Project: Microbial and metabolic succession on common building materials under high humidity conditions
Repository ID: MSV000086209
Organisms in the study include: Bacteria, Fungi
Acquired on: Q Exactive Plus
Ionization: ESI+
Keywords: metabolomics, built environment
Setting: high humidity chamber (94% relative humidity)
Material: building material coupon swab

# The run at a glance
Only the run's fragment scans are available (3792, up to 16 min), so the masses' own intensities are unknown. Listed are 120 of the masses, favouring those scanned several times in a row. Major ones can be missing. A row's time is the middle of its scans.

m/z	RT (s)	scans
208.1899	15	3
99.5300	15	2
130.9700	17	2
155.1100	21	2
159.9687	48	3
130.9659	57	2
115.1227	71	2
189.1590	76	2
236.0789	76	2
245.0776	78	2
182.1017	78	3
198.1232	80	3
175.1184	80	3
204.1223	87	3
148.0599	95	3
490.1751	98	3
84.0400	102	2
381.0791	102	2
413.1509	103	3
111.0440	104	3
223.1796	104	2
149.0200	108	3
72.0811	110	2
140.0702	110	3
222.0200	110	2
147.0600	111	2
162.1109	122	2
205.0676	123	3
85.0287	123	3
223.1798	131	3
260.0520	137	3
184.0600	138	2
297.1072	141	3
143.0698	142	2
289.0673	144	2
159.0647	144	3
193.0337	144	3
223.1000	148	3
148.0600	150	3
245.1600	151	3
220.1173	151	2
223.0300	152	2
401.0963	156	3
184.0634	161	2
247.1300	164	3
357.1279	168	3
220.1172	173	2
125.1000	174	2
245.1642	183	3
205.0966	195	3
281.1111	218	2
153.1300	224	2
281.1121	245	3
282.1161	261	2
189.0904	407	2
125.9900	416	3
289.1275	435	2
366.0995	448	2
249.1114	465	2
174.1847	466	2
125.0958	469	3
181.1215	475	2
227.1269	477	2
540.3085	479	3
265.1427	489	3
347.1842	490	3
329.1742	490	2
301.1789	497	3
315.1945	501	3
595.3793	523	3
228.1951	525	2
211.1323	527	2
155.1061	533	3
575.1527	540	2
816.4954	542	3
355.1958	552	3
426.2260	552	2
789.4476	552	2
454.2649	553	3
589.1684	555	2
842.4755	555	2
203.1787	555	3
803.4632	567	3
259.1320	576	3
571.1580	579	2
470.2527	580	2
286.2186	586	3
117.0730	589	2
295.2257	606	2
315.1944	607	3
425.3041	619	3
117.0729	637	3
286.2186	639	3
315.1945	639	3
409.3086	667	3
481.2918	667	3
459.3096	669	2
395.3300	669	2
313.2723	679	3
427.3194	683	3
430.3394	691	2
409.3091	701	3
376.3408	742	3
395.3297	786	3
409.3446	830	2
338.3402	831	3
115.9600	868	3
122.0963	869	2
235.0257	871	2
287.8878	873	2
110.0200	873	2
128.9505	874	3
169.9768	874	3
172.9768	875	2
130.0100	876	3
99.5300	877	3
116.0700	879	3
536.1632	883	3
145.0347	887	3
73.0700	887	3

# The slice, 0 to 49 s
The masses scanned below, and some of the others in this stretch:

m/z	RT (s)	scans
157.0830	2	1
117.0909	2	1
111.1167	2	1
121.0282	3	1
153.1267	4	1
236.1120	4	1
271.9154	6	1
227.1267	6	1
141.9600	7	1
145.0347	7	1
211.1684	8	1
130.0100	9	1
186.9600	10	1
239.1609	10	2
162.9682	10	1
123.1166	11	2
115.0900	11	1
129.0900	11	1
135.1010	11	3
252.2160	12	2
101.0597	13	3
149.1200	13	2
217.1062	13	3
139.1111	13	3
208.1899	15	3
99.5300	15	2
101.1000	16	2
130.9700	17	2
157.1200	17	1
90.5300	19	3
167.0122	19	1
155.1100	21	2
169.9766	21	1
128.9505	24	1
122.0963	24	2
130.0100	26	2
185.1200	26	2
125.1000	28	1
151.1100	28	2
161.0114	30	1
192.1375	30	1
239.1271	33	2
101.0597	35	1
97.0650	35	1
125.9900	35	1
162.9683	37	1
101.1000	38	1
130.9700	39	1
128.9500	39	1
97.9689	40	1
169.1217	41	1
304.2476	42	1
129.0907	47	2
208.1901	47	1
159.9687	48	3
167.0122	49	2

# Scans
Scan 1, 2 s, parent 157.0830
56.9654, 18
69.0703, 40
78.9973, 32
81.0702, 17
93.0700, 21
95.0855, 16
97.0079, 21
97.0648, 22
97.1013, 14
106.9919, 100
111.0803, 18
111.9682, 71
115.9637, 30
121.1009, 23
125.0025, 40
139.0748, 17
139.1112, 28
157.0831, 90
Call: Ion formula probably C6H14NaO3+. A better scan would help confirm this. Some main peaks are unassigned, so the spectrum may be mixed.

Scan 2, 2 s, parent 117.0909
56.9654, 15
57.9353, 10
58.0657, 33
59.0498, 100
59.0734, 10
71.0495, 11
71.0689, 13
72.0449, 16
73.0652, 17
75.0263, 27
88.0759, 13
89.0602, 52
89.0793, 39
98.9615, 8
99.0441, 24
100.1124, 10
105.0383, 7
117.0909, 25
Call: Ion formula probably C6H13O2+.

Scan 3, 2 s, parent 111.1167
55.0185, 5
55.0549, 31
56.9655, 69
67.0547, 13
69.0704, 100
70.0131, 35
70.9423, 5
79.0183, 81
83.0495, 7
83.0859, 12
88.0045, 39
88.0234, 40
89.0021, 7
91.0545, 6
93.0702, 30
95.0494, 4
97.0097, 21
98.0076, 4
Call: Composition C8H15+; not identified further. A better scan would help confirm this. Some main peaks are unassigned, so the spectrum may be mixed.

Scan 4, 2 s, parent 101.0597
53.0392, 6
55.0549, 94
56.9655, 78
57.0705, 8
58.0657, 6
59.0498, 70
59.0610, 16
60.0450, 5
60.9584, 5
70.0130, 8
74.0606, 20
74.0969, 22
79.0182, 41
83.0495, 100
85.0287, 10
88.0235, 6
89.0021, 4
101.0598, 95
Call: C5H9O2+; most likely C5H8O2 as [M+H]+. No structure assigned.
Candidates for C5H8O2 [M+H]+, with the chance of each: 19% Acetylacetone, CC(=O)CC(C)=O; 10% 4-Oxopentanal, CC(=O)CCC=O; 9% Glutaraldehyde, O=CCCCC=O; 62% none of these
Peaks: 53.0392 C4H5+ (CH4O2 lost); 55.0549 C4H7+ (CH2O2 lost); 57.0705 C4H9+ (CO2 lost); 59.0498 C3H7O+ (C2H2O lost); 83.0495 C5H7O+ (H2O lost); 85.0287 C4H5O2+ (CH4 lost); 101.0598 C5H9O2+ precursor

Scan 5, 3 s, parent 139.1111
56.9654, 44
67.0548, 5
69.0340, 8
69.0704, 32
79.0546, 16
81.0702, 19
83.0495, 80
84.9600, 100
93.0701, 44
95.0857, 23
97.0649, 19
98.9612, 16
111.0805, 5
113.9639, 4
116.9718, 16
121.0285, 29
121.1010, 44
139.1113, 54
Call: Composition C9H15O+; not identified further.
Candidates for C9H14O [M+H]+, with the chance of each: 8% Trans,cis-2,6-Nonadienal, CCC=CCCC=CC=O; 5% 7-methyloct-6-en-1-yn-3-ol, C#CC(O)CCC=C(C)C; 5% CC(C)C1C=CC(=O)CC1; 82% none of these
Peaks: 67.0548 C5H7+ (C4H8O lost); 69.0340 C4H5O+ (C5H10 lost); 69.0704 C5H9+ (C4H6O lost); 79.0546 C6H7+ (C3H8O lost); 81.0702 C6H9+ (C3H6O lost); 83.0495 C5H7O+ (C4H8 lost); 93.0701 C7H9+ (C2H6O lost); 95.0857 C7H11+ (C2H4O lost); 97.0649 C6H9O+ (C3H6 lost); 111.0805 C7H11O+ (C2H4 lost); 121.1010 C9H13+ (H2O lost); 139.1113 C9H15O+ precursor

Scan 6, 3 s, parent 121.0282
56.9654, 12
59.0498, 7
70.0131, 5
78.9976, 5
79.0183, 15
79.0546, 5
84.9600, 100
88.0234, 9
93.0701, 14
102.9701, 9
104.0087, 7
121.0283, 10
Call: Probably not a sample metabolite as such: calcium adduct ion, CaCH9N2O2+.

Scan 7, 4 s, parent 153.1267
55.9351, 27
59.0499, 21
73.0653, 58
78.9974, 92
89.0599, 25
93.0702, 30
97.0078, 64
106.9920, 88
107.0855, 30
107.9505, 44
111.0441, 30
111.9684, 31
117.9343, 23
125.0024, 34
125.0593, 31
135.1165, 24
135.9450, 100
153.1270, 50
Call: C10H17O+; most likely C10H16O as [M+H]+. No structure assigned. Some main peaks are unassigned, so the spectrum may be mixed.

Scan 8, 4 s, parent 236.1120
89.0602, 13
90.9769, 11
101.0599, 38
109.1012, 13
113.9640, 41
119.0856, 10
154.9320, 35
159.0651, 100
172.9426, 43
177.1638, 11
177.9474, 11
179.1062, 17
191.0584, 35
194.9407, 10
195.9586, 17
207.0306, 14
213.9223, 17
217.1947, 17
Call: C9H18NO6+; most likely C9H14O6 as [M+NH4]+. No structure assigned.

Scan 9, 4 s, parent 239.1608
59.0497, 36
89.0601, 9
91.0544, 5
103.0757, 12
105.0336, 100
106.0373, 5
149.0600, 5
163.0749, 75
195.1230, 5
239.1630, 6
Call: Ion formula probably C12H24NaO3+. This ion alone may not settle the call.

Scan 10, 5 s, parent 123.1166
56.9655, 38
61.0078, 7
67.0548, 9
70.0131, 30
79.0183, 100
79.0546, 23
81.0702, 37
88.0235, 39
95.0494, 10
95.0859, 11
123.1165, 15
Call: Ion formula probably C9H15+. Some main peaks are unassigned, so the spectrum may be mixed.

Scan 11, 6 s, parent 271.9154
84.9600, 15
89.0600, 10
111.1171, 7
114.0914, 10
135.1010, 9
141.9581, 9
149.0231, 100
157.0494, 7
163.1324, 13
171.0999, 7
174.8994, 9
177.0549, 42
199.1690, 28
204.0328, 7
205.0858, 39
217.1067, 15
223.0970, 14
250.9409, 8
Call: No formula scored well. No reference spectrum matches.

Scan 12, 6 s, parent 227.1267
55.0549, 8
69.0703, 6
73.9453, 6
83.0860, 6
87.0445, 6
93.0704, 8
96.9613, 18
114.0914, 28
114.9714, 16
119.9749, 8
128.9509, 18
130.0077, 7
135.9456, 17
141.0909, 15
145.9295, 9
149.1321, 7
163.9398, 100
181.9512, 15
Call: C12H19O4+; most likely C12H18O4 as [M+H]+. No structure assigned. Some main peaks are unassigned, so the spectrum may be mixed.

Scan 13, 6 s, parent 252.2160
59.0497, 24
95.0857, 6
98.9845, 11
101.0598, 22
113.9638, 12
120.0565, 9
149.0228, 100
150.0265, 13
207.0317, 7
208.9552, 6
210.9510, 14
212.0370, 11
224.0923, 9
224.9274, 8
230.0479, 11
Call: No formula scored well. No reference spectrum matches.

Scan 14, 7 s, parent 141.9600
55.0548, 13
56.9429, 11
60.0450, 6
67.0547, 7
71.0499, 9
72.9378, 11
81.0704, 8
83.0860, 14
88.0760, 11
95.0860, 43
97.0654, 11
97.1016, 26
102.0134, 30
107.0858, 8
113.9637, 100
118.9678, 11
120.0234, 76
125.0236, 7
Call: No formula scored well. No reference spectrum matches.

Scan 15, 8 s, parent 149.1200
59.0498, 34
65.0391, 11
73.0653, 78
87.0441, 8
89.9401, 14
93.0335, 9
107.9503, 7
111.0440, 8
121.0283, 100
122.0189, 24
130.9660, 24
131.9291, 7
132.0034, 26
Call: No formula scored well. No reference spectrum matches.

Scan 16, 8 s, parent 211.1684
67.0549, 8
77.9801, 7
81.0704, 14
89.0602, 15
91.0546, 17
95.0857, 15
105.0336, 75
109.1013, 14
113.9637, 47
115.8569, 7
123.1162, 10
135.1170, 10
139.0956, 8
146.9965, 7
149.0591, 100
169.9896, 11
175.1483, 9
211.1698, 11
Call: C13H23O2+; most likely C13H22O2 as [M+H]+. No structure assigned.

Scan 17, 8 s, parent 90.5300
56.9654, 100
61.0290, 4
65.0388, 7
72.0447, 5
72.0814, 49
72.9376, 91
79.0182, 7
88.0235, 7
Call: No formula scored well. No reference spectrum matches.

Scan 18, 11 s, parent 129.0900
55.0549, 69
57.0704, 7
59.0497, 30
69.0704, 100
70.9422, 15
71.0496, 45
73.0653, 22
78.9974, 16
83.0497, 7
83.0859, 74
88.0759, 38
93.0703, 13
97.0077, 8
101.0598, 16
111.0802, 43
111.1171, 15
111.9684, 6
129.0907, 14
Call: C7H13O2+; most likely C7H12O2 as [M+H]+. No structure assigned.
Peaks: 55.0549 C4H7+ (C3H6O2 lost); 57.0704 C4H9+ (C3H4O2 lost); 59.0497 C3H7O+ (C4H6O lost); 69.0704 C5H9+ (C2H4O2 lost); 71.0496 C4H7O+ (C3H6O lost); 73.0653 C4H9O+ (C3H4O lost); 83.0497 C5H7O+ (C2H6O lost); 83.0859 C6H11+ (CH2O2 lost); 93.0703 C7H9+ (2 H2O lost); 101.0598 C5H9O2+ (C2H4 lost); 111.0802 C7H11O+ (H2O lost); 129.0907 C7H13O2+ precursor

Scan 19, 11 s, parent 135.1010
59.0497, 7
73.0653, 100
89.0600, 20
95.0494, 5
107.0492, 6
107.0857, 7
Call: Composition C6H15O3+; not identified further. Likely class: Organooxygen compounds.
Peaks: 59.0497 C3H7O+ (C3H8O2 lost); 73.0653 C4H9O+ (C2H6O2 lost); 89.0600 C4H9O2+ (C2H6O lost)

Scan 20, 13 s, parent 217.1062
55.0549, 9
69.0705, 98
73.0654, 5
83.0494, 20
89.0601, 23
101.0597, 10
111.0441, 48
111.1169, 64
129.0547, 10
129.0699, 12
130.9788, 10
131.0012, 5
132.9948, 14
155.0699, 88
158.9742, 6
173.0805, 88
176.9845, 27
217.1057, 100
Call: C10H17O5+; most likely C10H16O5 as [M+H]+. No structure assigned.
Peaks: 55.0549 C4H7+; 69.0705 C5H9+; 73.0654 C4H9O+; 83.0494 C5H7O+; 89.0601 C4H9O2+; 101.0597 C5H9O2+; 111.0441 C6H7O2+; 111.1169 C8H15+; 129.0547 C6H9O3+ (C4H8O2 lost); 155.0699 C8H11O3+ (C2H6O2 lost); 173.0805 C8H13O4+ (C2H4O lost); 217.1057 C10H17O5+ precursor

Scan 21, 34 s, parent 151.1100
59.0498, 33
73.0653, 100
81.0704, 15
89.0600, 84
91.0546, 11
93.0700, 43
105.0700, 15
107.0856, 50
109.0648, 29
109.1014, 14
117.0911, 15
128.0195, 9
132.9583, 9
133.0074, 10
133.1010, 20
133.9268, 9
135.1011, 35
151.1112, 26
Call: Composition C10H15O+; not identified further.
Peaks: 59.0498 C3H7O+ (C7H8 lost); 73.0653 C4H9O+ (C6H6 lost); 81.0704 C6H9+ (C4H6O lost); 91.0546 C7H7+ (C3H8O lost); 93.0700 C7H9+ (C3H6O lost); 105.0700 C8H9+ (C2H6O lost); 107.0856 C8H11+ (C2H4O lost); 109.0648 C7H9O+ (C3H6 lost); 109.1014 C8H13+ (C2H2O lost); 133.1010 C10H13+ (H2O lost); 151.1112 C10H15O+ precursor

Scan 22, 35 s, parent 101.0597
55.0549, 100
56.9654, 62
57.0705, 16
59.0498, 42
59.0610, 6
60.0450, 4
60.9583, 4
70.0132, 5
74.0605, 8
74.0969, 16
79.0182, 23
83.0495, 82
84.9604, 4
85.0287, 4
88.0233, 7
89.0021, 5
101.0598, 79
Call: C5H9O2+; most likely C5H8O2 as [M+H]+. No structure assigned.
Candidates for C5H8O2 [M+H]+, with the chance of each: 19% Acetylacetone, CC(=O)CC(C)=O; 10% 4-Oxopentanal, CC(=O)CCC=O; 9% Glutaraldehyde, O=CCCCC=O; 62% none of these
Peaks: 55.0549 C4H7+ (CH2O2 lost); 57.0705 C4H9+ (CO2 lost); 59.0498 C3H7O+ (C2H2O lost); 83.0495 C5H7O+ (H2O lost); 85.0287 C4H5O2+ (CH4 lost); 101.0598 C5H9O2+ precursor

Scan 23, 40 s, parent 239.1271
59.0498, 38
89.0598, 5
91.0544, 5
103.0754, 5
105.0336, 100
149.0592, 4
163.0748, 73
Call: C13H19O4+; most likely C13H18O4 as [M+H]+. No structure assigned.
Candidates for C13H18O4 [M+H]+, with the chance of each: 14% 2-[2-(2-methoxyethoxy)ethoxy]-1-phenylethanone, COCCOCCOCC(=O)c1ccccc1; 9% 1-(2-hydroxypropoxy)propan-2-yl benzoate, CC(O)COCC(C)OC(=O)c1ccccc1; 77% none of these
Peaks: 59.0498 C3H7O+; 89.0598 C4H9O2+; 91.0544 C7H7+; 103.0754 C5H11O2+; 105.0336 C7H5O+; 149.0592 C9H9O2+ (C4H10O2 lost); 163.0748 C10H11O2+ (C3H8O2 lost)

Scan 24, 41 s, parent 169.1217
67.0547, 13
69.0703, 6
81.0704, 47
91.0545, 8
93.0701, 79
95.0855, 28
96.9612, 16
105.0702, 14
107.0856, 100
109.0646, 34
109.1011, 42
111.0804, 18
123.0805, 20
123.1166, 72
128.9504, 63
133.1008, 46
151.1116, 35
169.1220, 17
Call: C10H17O2+; most likely C10H16O2 as [M+H]+. No structure assigned.
Peaks: 67.0547 C5H7+; 69.0703 C5H9+; 81.0704 C6H9+ (C4H8O2 lost); 91.0545 C7H7+; 93.0701 C7H9+ (C3H8O2 lost); 95.0855 C7H11+ (C3H6O2 lost); 105.0702 C8H9+; 107.0856 C8H11+ (C2H6O2 lost); 109.0646 C7H9O+ (C3H8O lost); 109.1011 C8H13+ (C2H4O2 lost); 111.0804 C7H11O+ (C3H6O lost); 123.0805 C8H11O+ (C2H6O lost); 123.1166 C9H15+ (CH2O2 lost); 133.1008 C10H13+ (2 H2O lost); 151.1116 C10H15O+ (H2O lost); 169.1220 C10H17O2+ precursor

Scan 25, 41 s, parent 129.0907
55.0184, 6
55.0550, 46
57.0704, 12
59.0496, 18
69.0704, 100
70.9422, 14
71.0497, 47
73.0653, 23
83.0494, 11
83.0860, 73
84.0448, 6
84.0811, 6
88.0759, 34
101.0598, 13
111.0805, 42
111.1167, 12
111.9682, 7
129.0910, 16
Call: C7H13O2+; most likely C7H12O2 as [M+H]+. No structure assigned.
Peaks: 55.0184 C3H3O+ (C4H10O lost); 55.0550 C4H7+ (C3H6O2 lost); 57.0704 C4H9+ (C3H4O2 lost); 59.0496 C3H7O+ (C4H6O lost); 69.0704 C5H9+ (C2H4O2 lost); 71.0497 C4H7O+ (C3H6O lost); 73.0653 C4H9O+ (C3H4O lost); 83.0494 C5H7O+ (C2H6O lost); 83.0860 C6H11+ (CH2O2 lost); 101.0598 C5H9O2+ (C2H4 lost); 111.0805 C7H11O+ (H2O lost); 129.0910 C7H13O2+ precursor

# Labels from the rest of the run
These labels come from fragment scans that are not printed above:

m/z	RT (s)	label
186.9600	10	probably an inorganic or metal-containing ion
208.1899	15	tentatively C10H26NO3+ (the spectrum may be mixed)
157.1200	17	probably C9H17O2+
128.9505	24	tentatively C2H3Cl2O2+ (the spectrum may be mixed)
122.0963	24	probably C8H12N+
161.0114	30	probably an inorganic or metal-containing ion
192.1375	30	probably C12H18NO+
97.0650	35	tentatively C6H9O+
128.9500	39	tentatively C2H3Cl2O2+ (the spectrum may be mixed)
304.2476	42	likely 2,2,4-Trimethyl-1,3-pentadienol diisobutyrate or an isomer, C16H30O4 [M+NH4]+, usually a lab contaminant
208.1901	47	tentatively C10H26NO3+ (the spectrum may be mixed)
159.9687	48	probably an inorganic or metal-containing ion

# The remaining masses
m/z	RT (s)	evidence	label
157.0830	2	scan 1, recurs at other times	tentatively C6H14NaO3+ (the spectrum may be mixed) (perhaps background, or a peak's tail)
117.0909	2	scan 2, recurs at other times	tentatively C6H13O2+ (perhaps background, or a peak's tail)
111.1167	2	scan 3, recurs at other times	probably C8H15+ (the spectrum may be mixed) (perhaps background, or a peak's tail)
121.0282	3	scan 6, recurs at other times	probably a calcium adduct ion (perhaps background, or a peak's tail)
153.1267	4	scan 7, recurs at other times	probably C10H16O [M+H]+ (the spectrum may be mixed) (perhaps background, or a peak's tail)
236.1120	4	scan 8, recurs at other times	probably C9H14O6 [M+NH4]+ (perhaps background, or a peak's tail)
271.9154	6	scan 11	no label
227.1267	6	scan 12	probably C12H18O4 [M+H]+ (the spectrum may be mixed)
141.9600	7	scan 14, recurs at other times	no label (perhaps background, or a peak's tail)
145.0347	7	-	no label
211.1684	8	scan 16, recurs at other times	probably C13H22O2 [M+H]+ (perhaps background, or a peak's tail)
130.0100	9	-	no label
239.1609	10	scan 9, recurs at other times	tentatively C12H24NaO3+ (perhaps background, or a peak's tail)
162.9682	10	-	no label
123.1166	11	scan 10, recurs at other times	tentatively C9H15+ (the spectrum may be mixed) (perhaps background, or a peak's tail)
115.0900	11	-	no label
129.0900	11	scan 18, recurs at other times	probably C7H12O2 [M+H]+ (perhaps background, or a peak's tail)
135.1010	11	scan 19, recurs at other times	C6H15O3+ (perhaps background, or a peak's tail)
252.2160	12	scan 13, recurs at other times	no label (perhaps background, or a peak's tail)
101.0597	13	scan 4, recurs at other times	probably C5H8O2 [M+H]+ (perhaps background, or a peak's tail)
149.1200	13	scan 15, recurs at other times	no label (perhaps background, or a peak's tail)
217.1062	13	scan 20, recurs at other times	probably C10H16O5 [M+H]+ (perhaps background, or a peak's tail)
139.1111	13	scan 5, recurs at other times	C9H15O+ (perhaps background, or a peak's tail)
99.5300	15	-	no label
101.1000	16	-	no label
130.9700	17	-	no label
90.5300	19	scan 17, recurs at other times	no label (perhaps background, or a peak's tail)
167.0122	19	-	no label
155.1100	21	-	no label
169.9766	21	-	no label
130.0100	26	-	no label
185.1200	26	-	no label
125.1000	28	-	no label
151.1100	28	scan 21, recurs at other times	C10H15O+ (perhaps background, or a peak's tail)
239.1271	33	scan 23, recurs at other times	probably C13H18O4 [M+H]+ (perhaps background, or a peak's tail)
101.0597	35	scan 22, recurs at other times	probably C5H8O2 [M+H]+ (perhaps background, or a peak's tail)
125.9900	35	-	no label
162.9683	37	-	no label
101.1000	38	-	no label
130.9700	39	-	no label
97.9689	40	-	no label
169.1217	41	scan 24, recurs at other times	probably C10H16O2 [M+H]+ (perhaps background, or a peak's tail)
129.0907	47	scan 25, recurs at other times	probably C7H12O2 [M+H]+ (perhaps background, or a peak's tail)
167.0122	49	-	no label